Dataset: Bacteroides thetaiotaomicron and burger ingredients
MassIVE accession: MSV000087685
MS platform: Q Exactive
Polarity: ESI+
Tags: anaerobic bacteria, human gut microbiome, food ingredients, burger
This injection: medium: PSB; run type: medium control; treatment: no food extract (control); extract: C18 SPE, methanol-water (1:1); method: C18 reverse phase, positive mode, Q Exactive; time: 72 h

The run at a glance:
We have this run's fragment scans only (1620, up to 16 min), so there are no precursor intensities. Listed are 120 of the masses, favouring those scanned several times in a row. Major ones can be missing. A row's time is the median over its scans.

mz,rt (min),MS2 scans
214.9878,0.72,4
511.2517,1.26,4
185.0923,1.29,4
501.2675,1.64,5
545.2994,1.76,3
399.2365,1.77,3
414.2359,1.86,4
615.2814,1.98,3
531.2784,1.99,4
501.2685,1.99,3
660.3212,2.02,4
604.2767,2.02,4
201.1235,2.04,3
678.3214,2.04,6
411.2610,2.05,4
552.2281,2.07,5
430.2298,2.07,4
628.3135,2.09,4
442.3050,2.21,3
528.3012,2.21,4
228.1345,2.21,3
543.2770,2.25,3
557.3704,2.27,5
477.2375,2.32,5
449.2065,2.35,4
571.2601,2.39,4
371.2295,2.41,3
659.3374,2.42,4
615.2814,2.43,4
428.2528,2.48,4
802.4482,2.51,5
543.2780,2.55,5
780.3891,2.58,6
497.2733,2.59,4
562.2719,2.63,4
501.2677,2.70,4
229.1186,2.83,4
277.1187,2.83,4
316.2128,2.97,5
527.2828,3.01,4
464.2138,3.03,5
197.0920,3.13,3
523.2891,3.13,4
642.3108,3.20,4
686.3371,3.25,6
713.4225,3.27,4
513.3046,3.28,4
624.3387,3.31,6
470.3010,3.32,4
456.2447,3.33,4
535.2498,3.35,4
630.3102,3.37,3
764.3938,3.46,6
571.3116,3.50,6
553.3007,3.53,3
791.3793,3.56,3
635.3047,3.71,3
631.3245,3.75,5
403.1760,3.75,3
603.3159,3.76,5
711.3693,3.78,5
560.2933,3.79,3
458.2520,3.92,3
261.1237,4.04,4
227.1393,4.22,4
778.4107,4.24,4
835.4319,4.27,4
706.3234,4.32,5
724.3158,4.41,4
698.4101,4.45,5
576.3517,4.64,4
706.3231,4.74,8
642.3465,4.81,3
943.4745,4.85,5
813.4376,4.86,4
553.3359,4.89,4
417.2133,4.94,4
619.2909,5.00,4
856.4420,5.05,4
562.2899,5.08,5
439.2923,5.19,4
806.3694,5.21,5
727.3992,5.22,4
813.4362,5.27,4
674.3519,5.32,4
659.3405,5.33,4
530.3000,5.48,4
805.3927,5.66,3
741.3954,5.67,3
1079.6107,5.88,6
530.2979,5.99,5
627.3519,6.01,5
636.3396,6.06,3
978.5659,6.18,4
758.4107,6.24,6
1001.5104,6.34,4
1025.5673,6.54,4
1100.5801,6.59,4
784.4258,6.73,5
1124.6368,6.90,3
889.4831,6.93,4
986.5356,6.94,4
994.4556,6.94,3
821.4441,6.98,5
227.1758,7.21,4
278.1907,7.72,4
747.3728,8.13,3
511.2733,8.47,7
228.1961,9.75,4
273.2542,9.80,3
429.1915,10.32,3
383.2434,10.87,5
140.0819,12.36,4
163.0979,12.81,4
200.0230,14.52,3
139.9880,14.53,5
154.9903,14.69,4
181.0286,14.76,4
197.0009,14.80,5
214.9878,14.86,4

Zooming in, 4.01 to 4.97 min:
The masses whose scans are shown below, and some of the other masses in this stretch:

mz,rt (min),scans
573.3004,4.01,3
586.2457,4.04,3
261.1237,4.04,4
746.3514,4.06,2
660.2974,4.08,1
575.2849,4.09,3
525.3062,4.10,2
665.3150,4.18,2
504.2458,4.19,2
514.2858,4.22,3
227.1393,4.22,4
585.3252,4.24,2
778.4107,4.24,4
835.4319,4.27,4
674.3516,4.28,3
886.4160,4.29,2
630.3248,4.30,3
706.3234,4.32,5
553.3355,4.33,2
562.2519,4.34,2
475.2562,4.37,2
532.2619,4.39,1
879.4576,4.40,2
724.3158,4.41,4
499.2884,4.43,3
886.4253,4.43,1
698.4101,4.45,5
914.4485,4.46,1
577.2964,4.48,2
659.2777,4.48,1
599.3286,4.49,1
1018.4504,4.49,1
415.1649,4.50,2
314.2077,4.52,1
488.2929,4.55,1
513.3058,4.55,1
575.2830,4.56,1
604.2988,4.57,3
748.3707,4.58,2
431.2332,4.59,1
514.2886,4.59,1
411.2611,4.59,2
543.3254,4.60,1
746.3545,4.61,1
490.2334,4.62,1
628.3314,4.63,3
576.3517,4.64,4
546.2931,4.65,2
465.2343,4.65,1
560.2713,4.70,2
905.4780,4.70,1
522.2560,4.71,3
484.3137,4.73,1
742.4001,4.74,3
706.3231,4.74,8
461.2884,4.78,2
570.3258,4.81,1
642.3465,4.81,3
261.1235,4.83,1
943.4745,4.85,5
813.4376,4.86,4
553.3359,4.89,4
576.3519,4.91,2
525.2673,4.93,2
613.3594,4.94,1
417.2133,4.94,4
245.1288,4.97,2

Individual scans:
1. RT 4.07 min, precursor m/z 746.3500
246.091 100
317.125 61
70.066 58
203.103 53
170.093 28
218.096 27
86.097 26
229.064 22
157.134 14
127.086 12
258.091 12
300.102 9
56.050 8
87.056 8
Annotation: Ion C30H52N9O11S+, likely [M+H]+ of C30H51N9O11S; structure open.
Peaks: 56.050 C3H6N+; 70.066 C4H8N+; 86.097 C5H12N+; 87.056 C3H7N2O+; 127.086 C6H11N2O+; 157.134 C8H17N2O+; 170.093 C7H12N3O2+; 203.103 C8H15N2O4+
Possible structures for C30H51N9O11S [M+H]+ (probability): 0.13 CSCCC(NC(=O)C(N)CC(N)=O)C(=O)NC(C)C(=O)NC(CC(C)C)C(=O)NC(CC(N)=O)C(=O)N1CCCC1C(=O)NC(CO)C(=O)O (in silico); 0.87 none of these

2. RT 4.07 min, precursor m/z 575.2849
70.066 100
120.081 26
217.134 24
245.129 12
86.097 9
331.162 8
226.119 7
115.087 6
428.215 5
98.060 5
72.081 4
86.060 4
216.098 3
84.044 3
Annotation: Likely NC(=O)CCC(NC(=O)C1CCCN1C(=O)C1CCCN1C(=O)C(N)Cc1ccccc1)C(=O)NC(CO)C(=O)O or a close isomer (C27H38N6O8, [M+H]+). Class: Polypeptides.
Peaks: 70.066 C4H8N+; 86.097 C5H12N+; 98.060 C5H8NO+; 115.087 C5H11N2O+; 120.081 C8H10N+; 217.134 C13H17N2O+; 226.119 C10H16N3O3+; 245.129 C14H17N2O2+; 331.162 C13H23N4O6+; 428.215 C18H30N5O7+ loss of C9H9NO

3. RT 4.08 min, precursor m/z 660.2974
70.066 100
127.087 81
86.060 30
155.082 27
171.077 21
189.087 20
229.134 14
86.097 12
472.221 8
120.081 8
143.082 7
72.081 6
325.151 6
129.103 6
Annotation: Tentative composition C30H42N7O10+.
Peaks: 70.066 C4H8N+; 72.081 C4H10N+; 86.060 C4H8NO+; 86.097 C5H12N+; 120.081 C8H10N+; 127.087 C6H11N2O+; 129.103 C6H13N2O+; 143.082 C6H11N2O2+; 155.082 C7H11N2O2+; 171.077 C7H11N2O3+; 189.087 C7H13N2O4+; 229.134 C14H17N2O+; 325.151 C14H21N4O5+

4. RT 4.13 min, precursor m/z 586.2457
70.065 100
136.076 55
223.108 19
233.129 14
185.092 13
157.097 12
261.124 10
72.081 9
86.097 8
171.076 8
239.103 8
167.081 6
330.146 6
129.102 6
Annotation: Ranked ion formulas (unconfirmed): C22H40N3O15+ 0.67. Top candidate: [M+H]+ of C22H39N3O15. If C22H40N3O15+: fragment formulas: 261.124 C14H17N2O3+, 239.103 C11H15N2O4+, 233.129 C13H17N2O2+, 223.108 C11H15N2O3+, 185.092 C8H13N2O3+, 171.076 C7H11N2O3+, 167.081 C8H11N2O2+, 157.097 C7H13N2O2+, 136.076 C8H10NO+, 129.102 C6H13N2O+, 86.097 C5H12N+, 72.081 C4H10N+, 70.065 C4H8N+.

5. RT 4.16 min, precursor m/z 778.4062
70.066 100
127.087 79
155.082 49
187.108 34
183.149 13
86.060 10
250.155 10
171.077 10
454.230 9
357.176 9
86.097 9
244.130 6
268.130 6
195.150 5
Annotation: Ion C35H56N9O11+, likely [M+H]+ of C35H55N9O11; structure open. Class: Polypeptides.
Peaks: 70.066 C4H8N+; 86.060 C4H8NO+; 86.097 C5H12N+; 127.087 C6H11N2O+; 155.082 C7H11N2O2+; 171.077 C7H11N2O3+; 183.149 C10H19N2O+; 187.108 C8H15N2O3+; 195.150 C11H19N2O+; 244.130 C10H18N3O4+; 250.155 C13H20N3O2+
Possible structures for C35H55N9O11 [M+H]+ (probability): 0.11 CC(C)CC(NC(=O)C1CCCN1C(=O)CN)C(=O)NCC(=O)N1CCCC1C(=O)N1CC(O)CC1C(=O)NCC(=O)N1CCCC1C(=O)NC(C)C(=O)O (in silico); 0.89 none of these

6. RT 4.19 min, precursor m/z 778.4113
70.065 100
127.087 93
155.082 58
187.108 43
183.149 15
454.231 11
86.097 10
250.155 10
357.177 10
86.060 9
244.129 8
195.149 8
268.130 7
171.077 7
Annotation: Ion C35H56N9O11+, likely [M+H]+ of C35H55N9O11; structure open. Class: Polypeptides.
Peaks: 70.065 C4H8N+; 86.060 C4H8NO+; 86.097 C5H12N+; 127.087 C6H11N2O+; 155.082 C7H11N2O2+; 171.077 C7H11N2O3+; 183.149 C10H19N2O+; 187.108 C8H15N2O3+; 195.149 C11H19N2O+; 244.129 C10H18N3O4+; 250.155 C13H20N3O2+
Possible structures for C35H55N9O11 [M+H]+ (probability): 0.11 CC(C)CC(NC(=O)C1CCCN1C(=O)CN)C(=O)NCC(=O)N1CCCC1C(=O)N1CC(O)CC1C(=O)NCC(=O)N1CCCC1C(=O)NC(C)C(=O)O (in silico); 0.89 none of these

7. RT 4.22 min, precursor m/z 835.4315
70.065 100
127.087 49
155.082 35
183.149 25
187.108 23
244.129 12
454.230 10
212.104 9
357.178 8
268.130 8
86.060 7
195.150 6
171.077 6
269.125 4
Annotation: Ion C37H59N10O12+, likely [M+H]+ of C37H58N10O12; structure open.
Peaks: 70.065 C4H8N+; 86.060 C4H8NO+; 127.087 C6H11N2O+; 155.082 C7H11N2O2+; 171.077 C7H11N2O3+; 183.149 C10H19N2O+; 187.108 C8H15N2O3+; 195.150 C11H19N2O+; 244.129 C10H18N3O4+

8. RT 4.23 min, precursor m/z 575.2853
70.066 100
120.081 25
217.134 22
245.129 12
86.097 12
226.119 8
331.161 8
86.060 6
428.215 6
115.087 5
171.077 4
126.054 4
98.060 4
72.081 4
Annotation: Tentative composition C27H39N6O8+. A better scan would help confirm this.
Peaks: 70.066 C4H8N+; 86.060 C4H8NO+; 86.097 C5H12N+; 115.087 C5H11N2O+; 120.081 C8H10N+; 171.077 C7H11N2O3+; 217.134 C13H17N2O+; 226.119 C10H16N3O3+; 245.129 C14H17N2O2+; 331.161 C13H23N4O6+; 428.215 C18H30N5O7+ loss of C9H9NO
Possible structures for C27H38N6O8 [M+H]+ (probability): 0.45 NC(=O)CCC(NC(=O)C1CCCN1C(=O)C1CCCN1C(=O)C(N)Cc1ccccc1)C(=O)NC(CO)C(=O)O; 0.55 none of these

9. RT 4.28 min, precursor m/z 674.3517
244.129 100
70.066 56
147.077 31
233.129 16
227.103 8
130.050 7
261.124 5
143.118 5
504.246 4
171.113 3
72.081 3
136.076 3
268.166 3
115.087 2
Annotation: [M+H]+ of C32H47N7O9; a weak lead is CC(N)C(=O)NC(C(=O)N1CCCC1C(=O)NC(Cc1ccc(O)cc1)C(=O)N1CCCC1C(=O)NC(CCC(N)=O)C(=O)O)C(C)C or something close to it. Class: Carboxylic acids and derivatives.
Peaks: 70.066 C4H8N+; 130.050 C5H8NO3+; 143.118 C7H15N2O+; 147.077 C5H11N2O3+; 227.103 C10H15N2O4+; 233.129 C13H17N2O2+; 244.129 C10H18N3O4+; 261.124 C14H17N2O3+
Possible structures for C32H47N7O9 [M+H]+ (probability): 0.38 CC(N)C(=O)NC(C(=O)N1CCCC1C(=O)NC(Cc1ccc(O)cc1)C(=O)N1CCCC1C(=O)NC(CCC(N)=O)C(=O)O)C(C)C; 0.62 none of these

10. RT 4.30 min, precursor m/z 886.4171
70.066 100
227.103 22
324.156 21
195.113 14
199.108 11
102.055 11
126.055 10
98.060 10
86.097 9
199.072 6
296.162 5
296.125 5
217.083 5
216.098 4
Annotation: Small ions: 126.055 C6H8NO2+, 102.055 C4H8NO2+, 98.060 C5H8NO+, 86.097 C5H12N+, 70.066 C4H8N+. Commonly read as 70.066 (proline immonium), though other structures fit.

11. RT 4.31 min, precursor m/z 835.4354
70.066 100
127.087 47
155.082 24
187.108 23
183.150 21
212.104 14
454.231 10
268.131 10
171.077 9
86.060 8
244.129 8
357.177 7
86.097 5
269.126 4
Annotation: Ion C37H59N10O12+, likely [M+H]+ of C37H58N10O12; structure open.
Peaks: 70.066 C4H8N+; 86.060 C4H8NO+; 86.097 C5H12N+; 127.087 C6H11N2O+; 155.082 C7H11N2O2+; 171.077 C7H11N2O3+; 183.150 C10H19N2O+; 187.108 C8H15N2O3+; 212.104 C9H14N3O3+; 244.129 C10H18N3O4+

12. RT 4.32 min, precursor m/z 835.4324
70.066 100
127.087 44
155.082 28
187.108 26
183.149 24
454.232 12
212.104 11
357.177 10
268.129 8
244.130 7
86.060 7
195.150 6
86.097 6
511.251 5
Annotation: Ion C37H59N10O12+, likely [M+H]+ of C37H58N10O12; structure open.
Peaks: 70.066 C4H8N+; 86.060 C4H8NO+; 86.097 C5H12N+; 127.087 C6H11N2O+; 155.082 C7H11N2O2+; 183.149 C10H19N2O+; 187.108 C8H15N2O3+; 195.150 C11H19N2O+; 212.104 C9H14N3O3+; 244.130 C10H18N3O4+; 268.129 C12H18N3O4+

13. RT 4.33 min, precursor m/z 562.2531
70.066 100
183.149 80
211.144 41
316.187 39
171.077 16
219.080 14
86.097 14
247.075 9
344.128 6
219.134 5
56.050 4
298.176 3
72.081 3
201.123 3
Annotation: Ion C23H40N5O9S+, likely [M+H]+ of C23H39N5O9S; structure open. Class: Polypeptides.
Peaks: 56.050 C3H6N+; 70.066 C4H8N+; 86.097 C5H12N+; 171.077 C7H11N2O3+; 183.149 C10H19N2O+; 211.144 C11H19N2O2+; 219.134 C9H19N2O4+; 316.187 C14H26N3O5+; 344.128 C14H22N3O5S+
Possible structures for C23H39N5O9S [M+H]+ (probability): 0.11 CSCCC(NC(=O)C(N)CC(=O)O)C(=O)N1CCCC1C(=O)NC(CC(C)C)C(=O)NC(CO)C(=O)O (in silico); 0.89 none of these

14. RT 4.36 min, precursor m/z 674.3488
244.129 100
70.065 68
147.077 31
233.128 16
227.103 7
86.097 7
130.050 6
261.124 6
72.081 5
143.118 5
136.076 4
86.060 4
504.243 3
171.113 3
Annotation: [M+H]+ of C32H47N7O9; a weak lead is CC(N)C(=O)NC(C(=O)N1CCCC1C(=O)NC(Cc1ccc(O)cc1)C(=O)N1CCCC1C(=O)NC(CCC(N)=O)C(=O)O)C(C)C or something close to it. Class: Carboxylic acids and derivatives.
Peaks: 70.065 C4H8N+; 72.081 C4H10N+; 86.097 C5H12N+; 130.050 C5H8NO3+; 143.118 C7H15N2O+; 147.077 C5H11N2O3+; 227.103 C10H15N2O4+; 233.128 C13H17N2O2+; 244.129 C10H18N3O4+; 261.124 C14H17N2O3+
Possible structures for C32H47N7O9 [M+H]+ (probability): 0.38 CC(N)C(=O)NC(C(=O)N1CCCC1C(=O)NC(Cc1ccc(O)cc1)C(=O)N1CCCC1C(=O)NC(CCC(N)=O)C(=O)O)C(C)C; 0.62 none of these

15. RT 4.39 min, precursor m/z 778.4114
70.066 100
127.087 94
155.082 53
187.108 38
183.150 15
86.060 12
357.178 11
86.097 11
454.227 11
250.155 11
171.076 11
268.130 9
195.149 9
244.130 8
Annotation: Ion C35H56N9O11+, likely [M+H]+ of C35H55N9O11; structure open. Class: Polypeptides.
Peaks: 70.066 C4H8N+; 86.060 C4H8NO+; 86.097 C5H12N+; 127.087 C6H11N2O+; 155.082 C7H11N2O2+; 171.076 C7H11N2O3+; 183.150 C10H19N2O+; 187.108 C8H15N2O3+; 195.149 C11H19N2O+; 250.155 C13H20N3O2+; 454.227 C15H32N7O9+
Possible structures for C35H55N9O11 [M+H]+ (probability): 0.11 CC(C)CC(NC(=O)C1CCCN1C(=O)CN)C(=O)NCC(=O)N1CCCC1C(=O)N1CC(O)CC1C(=O)NCC(=O)N1CCCC1C(=O)NC(C)C(=O)O (in silico); 0.89 none of these

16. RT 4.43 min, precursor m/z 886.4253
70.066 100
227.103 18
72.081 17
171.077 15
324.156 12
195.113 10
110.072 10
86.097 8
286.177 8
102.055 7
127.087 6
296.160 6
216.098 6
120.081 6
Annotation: Small ions: 171.077 C7H11N2O3+, 127.087 C6H11N2O+, 120.081 C8H10N+, 110.072 C5H8N3+, 102.055 C4H8NO2+, 86.097 C5H12N+, 72.081 C4H10N+, 70.066 C4H8N+. Commonly read as 70.066 (proline immonium), though other structures fit.

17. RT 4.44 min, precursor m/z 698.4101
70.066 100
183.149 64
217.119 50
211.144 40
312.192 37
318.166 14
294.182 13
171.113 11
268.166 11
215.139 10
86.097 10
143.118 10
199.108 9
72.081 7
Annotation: Ion C32H56N7O10+, likely [M+H]+ of C32H55N7O10; structure open.
Peaks: 70.066 C4H8N+; 72.081 C4H10N+; 86.097 C5H12N+; 143.118 C7H15N2O+; 171.113 C8H15N2O2+; 183.149 C10H19N2O+; 199.108 C9H15N2O3+; 211.144 C11H19N2O2+; 215.139 C10H19N2O3+; 217.119 C9H17N2O4+; 268.166 C13H22N3O3+; 294.182 C15H24N3O3+

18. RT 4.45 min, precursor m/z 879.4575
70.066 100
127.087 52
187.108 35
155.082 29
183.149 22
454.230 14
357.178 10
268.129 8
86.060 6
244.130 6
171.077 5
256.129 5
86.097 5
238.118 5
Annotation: Tentative composition C39H63N10O13+.
Peaks: 70.066 C4H8N+; 86.060 C4H8NO+; 86.097 C5H12N+; 127.087 C6H11N2O+; 155.082 C7H11N2O2+; 171.077 C7H11N2O3+; 183.149 C10H19N2O+; 187.108 C8H15N2O3+; 238.118 C11H16N3O3+; 256.129 C11H18N3O4+; 268.129 C12H18N3O4+

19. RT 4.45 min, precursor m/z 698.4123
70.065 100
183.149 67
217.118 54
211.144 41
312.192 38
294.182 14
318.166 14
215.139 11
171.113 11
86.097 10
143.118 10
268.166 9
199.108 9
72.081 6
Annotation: Ion C32H56N7O10+, likely [M+H]+ of C32H55N7O10; structure open.
Peaks: 70.065 C4H8N+; 72.081 C4H10N+; 86.097 C5H12N+; 143.118 C7H15N2O+; 171.113 C8H15N2O2+; 183.149 C10H19N2O+; 199.108 C9H15N2O3+; 211.144 C11H19N2O2+; 215.139 C10H19N2O3+; 217.118 C9H17N2O4+; 268.166 C13H22N3O3+; 294.182 C15H24N3O3+; 312.192 C15H26N3O4+

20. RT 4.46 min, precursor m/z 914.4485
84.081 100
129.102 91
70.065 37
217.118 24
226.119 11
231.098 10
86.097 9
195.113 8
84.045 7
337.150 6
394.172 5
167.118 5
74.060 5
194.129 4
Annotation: Small ions: 129.102 C6H13N2O+, 86.097 C5H12N+, 84.081 C5H10N+, 84.045 C4H6NO+, 70.065 C4H8N+. Commonly read as 84.081 (lysine or pipecolate immonium), 70.065 (proline immonium), though other structures fit.

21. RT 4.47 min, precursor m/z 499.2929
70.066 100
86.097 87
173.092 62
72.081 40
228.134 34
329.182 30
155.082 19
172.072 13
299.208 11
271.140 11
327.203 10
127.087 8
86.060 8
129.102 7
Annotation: Small ions: 173.092 C7H13N2O3+, 172.072 C6H10N3O3+, 155.082 C7H11N2O2+, 129.102 C6H13N2O+, 127.087 C6H11N2O+, 86.097 C5H12N+, 86.060 C4H8NO+, 72.081 C4H10N+, 70.066 C4H8N+. Commonly read as 86.097 (leucine or isoleucine immonium), 70.066 (proline immonium), though other structures fit.

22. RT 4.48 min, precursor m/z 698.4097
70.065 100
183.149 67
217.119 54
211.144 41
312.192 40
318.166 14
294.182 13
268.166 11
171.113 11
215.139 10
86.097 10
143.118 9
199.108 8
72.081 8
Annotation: Ion C32H56N7O10+, likely [M+H]+ of C32H55N7O10; structure open.
Peaks: 70.065 C4H8N+; 72.081 C4H10N+; 86.097 C5H12N+; 143.118 C7H15N2O+; 171.113 C8H15N2O2+; 183.149 C10H19N2O+; 199.108 C9H15N2O3+; 211.144 C11H19N2O2+; 215.139 C10H19N2O3+; 217.119 C9H17N2O4+; 268.166 C13H22N3O3+; 294.182 C15H24N3O3+

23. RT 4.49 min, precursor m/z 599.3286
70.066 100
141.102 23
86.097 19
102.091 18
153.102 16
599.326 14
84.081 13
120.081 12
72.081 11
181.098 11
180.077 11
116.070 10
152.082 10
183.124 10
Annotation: Small ions: 153.102 C8H13N2O+, 152.082 C7H10N3O+, 141.102 C7H13N2O+, 120.081 C8H10N+, 116.070 C5H10NO2+, 102.091 C5H12NO+, 86.097 C5H12N+, 84.081 C5H10N+, 72.081 C4H10N+, 70.066 C4H8N+. Commonly read as 86.097 (leucine or isoleucine immonium), 70.066 (proline immonium), though other structures fit.

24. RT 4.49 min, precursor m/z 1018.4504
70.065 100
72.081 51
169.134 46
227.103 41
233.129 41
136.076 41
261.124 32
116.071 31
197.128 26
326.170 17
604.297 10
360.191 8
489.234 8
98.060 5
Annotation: Small ions: 169.134 C9H17N2O+, 136.076 C8H10NO+, 116.071 C5H10NO2+, 72.081 C4H10N+, 70.065 C4H8N+. Commonly read as 136.076 (tyrosine immonium), 70.065 (proline immonium), though other structures fit.

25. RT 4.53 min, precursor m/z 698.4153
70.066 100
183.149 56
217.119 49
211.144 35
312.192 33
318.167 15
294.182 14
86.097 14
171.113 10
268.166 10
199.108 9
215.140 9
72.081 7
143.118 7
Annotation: Small ions: 171.113 C8H15N2O2+, 143.118 C7H15N2O+, 86.097 C5H12N+, 72.081 C4H10N+, 70.066 C4H8N+. Commonly read as 70.066 (proline immonium), though other structures fit.

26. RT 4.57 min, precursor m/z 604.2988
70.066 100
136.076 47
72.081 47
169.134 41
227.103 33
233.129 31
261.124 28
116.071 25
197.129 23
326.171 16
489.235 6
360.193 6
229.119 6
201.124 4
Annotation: [M+H]+ of C29H41N5O9; a weak lead is beta-casochemotide-1, CC(C)C(NC(=O)C1CCCN1C(=O)C(N)Cc1ccc(O)cc1)C(=O)NC(CCC(=O)O)C(=O)N1CCCC1C(=O)O or something close to it. Class: Polypeptides.
Peaks: 70.066 C4H8N+; 72.081 C4H10N+; 116.071 C5H10NO2+; 136.076 C8H10NO+; 169.134 C9H17N2O+; 197.129 C10H17N2O2+; 201.124 C9H17N2O3+; 227.103 C10H15N2O4+; 229.119 C10H17N2O4+; 233.129 C13H17N2O2+; 261.124 C14H17N2O3+; 326.171 C15H24N3O5+; 360.193 C19H26N3O4+; 489.235 C24H33N4O7+ loss of C5H9NO2
Possible structures for C29H41N5O9 [M+H]+ (probability): 0.49 beta-casochemotide-1, CC(C)C(NC(=O)C1CCCN1C(=O)C(N)Cc1ccc(O)cc1)C(=O)NC(CCC(=O)O)C(=O)N1CCCC1C(=O)O; 0.51 none of these

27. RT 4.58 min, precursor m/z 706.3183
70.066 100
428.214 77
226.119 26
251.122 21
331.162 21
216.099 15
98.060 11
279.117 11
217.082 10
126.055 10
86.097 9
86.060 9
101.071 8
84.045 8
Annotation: Small ions: 126.055 C6H8NO2+, 101.071 C4H9N2O+, 98.060 C5H8NO+, 86.097 C5H12N+, 86.060 C4H8NO+, 84.045 C4H6NO+, 70.066 C4H8N+. Commonly read as 70.066 (proline immonium), though other structures fit.

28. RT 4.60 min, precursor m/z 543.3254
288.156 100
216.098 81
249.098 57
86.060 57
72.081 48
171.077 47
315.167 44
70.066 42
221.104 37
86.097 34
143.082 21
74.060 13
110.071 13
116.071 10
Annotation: Small ions: 171.077 C7H11N2O3+, 143.082 C6H11N2O2+, 116.071 C5H10NO2+, 110.071 C5H8N3+, 86.097 C5H12N+, 86.060 C4H8NO+, 74.060 C3H8NO+, 72.081 C4H10N+, 70.066 C4H8N+. Commonly read as 86.097 (leucine or isoleucine immonium), 70.066 (proline immonium), though other structures fit.

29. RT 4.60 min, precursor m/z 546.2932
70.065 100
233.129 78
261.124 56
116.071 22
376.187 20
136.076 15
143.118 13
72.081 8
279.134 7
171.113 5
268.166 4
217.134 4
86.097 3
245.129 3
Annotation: [M+H]+ of C27H39N5O7; a weak lead is CC(N)C(=O)NC(C(=O)N1CCCC1C(=O)NC(Cc1ccc(O)cc1)C(=O)N1CCCC1C(=O)O)C(C)C or something close to it. Class: Polypeptides.
Peaks: 70.065 C4H8N+; 72.081 C4H10N+; 116.071 C5H10NO2+; 136.076 C8H10NO+; 143.118 C7H15N2O+; 171.113 C8H15N2O2+; 233.129 C13H17N2O2+; 261.124 C14H17N2O3+; 268.166 C13H22N3O3+; 279.134 C14H19N2O4+; 376.187 C19H26N3O5+ loss of C8H14N2O2

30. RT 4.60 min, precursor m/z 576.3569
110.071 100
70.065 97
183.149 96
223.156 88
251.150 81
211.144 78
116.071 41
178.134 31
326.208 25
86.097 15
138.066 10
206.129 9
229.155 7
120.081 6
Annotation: Small ions: 138.066 C6H8N3O+, 120.081 C8H10N+, 116.071 C5H10NO2+, 110.071 C5H8N3+, 86.097 C5H12N+, 70.065 C4H8N+. Commonly read as 110.071 (histidine immonium), 86.097 (leucine or isoleucine immonium), 70.065 (proline immonium), though other structures fit.

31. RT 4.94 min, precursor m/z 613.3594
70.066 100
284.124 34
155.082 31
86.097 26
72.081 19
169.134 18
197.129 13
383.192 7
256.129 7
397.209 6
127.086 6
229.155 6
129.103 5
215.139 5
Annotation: Small ions: 169.134 C9H17N2O+, 155.082 C7H11N2O2+, 129.103 C6H13N2O+, 86.097 C5H12N+, 72.081 C4H10N+, 70.066 C4H8N+. Commonly read as 86.097 (leucine or isoleucine immonium), 70.066 (proline immonium), though other structures fit.

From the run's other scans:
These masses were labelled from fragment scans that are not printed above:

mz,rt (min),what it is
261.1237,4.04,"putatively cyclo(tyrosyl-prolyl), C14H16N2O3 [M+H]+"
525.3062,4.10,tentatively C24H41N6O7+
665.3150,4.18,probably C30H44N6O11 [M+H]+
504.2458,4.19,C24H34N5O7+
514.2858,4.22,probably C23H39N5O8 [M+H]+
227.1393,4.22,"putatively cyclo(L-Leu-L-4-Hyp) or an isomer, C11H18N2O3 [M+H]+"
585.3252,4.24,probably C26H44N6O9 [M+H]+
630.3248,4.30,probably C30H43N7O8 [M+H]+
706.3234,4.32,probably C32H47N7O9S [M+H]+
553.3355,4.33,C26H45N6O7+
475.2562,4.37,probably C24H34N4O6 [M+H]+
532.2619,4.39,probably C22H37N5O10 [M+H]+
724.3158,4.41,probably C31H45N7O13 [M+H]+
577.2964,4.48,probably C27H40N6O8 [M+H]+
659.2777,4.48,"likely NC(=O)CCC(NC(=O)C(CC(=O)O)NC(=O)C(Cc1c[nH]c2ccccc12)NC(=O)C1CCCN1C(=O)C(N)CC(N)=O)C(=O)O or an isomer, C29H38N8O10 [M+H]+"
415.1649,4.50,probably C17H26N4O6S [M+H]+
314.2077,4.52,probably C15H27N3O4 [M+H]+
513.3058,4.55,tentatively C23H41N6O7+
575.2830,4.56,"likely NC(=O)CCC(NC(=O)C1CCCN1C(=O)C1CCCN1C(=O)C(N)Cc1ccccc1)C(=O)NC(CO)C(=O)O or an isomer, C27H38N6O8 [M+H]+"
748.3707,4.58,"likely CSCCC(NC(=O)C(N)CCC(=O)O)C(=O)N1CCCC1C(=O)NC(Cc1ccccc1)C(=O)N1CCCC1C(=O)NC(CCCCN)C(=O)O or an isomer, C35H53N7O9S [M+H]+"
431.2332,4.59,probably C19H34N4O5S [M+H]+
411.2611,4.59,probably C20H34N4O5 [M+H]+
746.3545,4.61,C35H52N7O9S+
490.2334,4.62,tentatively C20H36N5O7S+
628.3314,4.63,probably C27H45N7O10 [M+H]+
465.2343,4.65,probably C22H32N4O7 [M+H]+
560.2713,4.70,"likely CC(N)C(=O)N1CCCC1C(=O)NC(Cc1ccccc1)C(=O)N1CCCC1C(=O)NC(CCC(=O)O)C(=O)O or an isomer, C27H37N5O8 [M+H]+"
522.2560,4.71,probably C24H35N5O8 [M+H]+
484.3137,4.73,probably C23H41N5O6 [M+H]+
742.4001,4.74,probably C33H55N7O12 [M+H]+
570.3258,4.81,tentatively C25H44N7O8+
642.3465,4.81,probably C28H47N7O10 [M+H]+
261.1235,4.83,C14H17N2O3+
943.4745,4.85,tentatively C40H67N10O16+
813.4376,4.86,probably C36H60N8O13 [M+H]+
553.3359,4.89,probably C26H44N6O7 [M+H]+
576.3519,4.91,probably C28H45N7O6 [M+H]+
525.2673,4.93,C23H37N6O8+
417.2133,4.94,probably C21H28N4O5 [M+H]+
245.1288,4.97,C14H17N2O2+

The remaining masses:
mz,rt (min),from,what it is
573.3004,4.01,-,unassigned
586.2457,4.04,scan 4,unassigned
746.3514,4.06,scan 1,probably C30H51N9O11S [M+H]+
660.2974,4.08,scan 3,tentatively C30H42N7O10+
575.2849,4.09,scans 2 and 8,"likely NC(=O)CCC(NC(=O)C1CCCN1C(=O)C1CCCN1C(=O)C(N)Cc1ccccc1)C(=O)NC(CO)C(=O)O or an isomer, C27H38N6O8 [M+H]+"
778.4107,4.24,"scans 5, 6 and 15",probably C35H55N9O11 [M+H]+
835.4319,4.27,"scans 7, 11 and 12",probably C37H58N10O12 [M+H]+
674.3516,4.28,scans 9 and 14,"tentatively CC(N)C(=O)NC(C(=O)N1CCCC1C(=O)NC(Cc1ccc(O)cc1)C(=O)N1CCCC1C(=O)NC(CCC(N)=O)C(=O)O)C(C)C or an isomer, C32H47N7O9 [M+H]+"
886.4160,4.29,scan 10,unassigned
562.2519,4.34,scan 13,probably C23H39N5O9S [M+H]+
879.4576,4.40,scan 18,tentatively C39H63N10O13+
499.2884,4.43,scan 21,unassigned
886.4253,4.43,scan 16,unassigned
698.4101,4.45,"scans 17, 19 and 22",probably C32H55N7O10 [M+H]+
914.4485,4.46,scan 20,unassigned
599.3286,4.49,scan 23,unassigned
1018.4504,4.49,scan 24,unassigned
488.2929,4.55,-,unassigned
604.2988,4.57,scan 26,"tentatively beta-casochemotide-1 or an isomer, C29H41N5O9 [M+H]+"
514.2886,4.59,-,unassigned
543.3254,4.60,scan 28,unassigned
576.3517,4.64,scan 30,unassigned
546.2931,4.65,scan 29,"tentatively CC(N)C(=O)NC(C(=O)N1CCCC1C(=O)NC(Cc1ccc(O)cc1)C(=O)N1CCCC1C(=O)O)C(C)C or an isomer, C27H39N5O7 [M+H]+"
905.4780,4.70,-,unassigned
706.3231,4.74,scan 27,unassigned
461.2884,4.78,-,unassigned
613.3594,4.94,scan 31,unassigned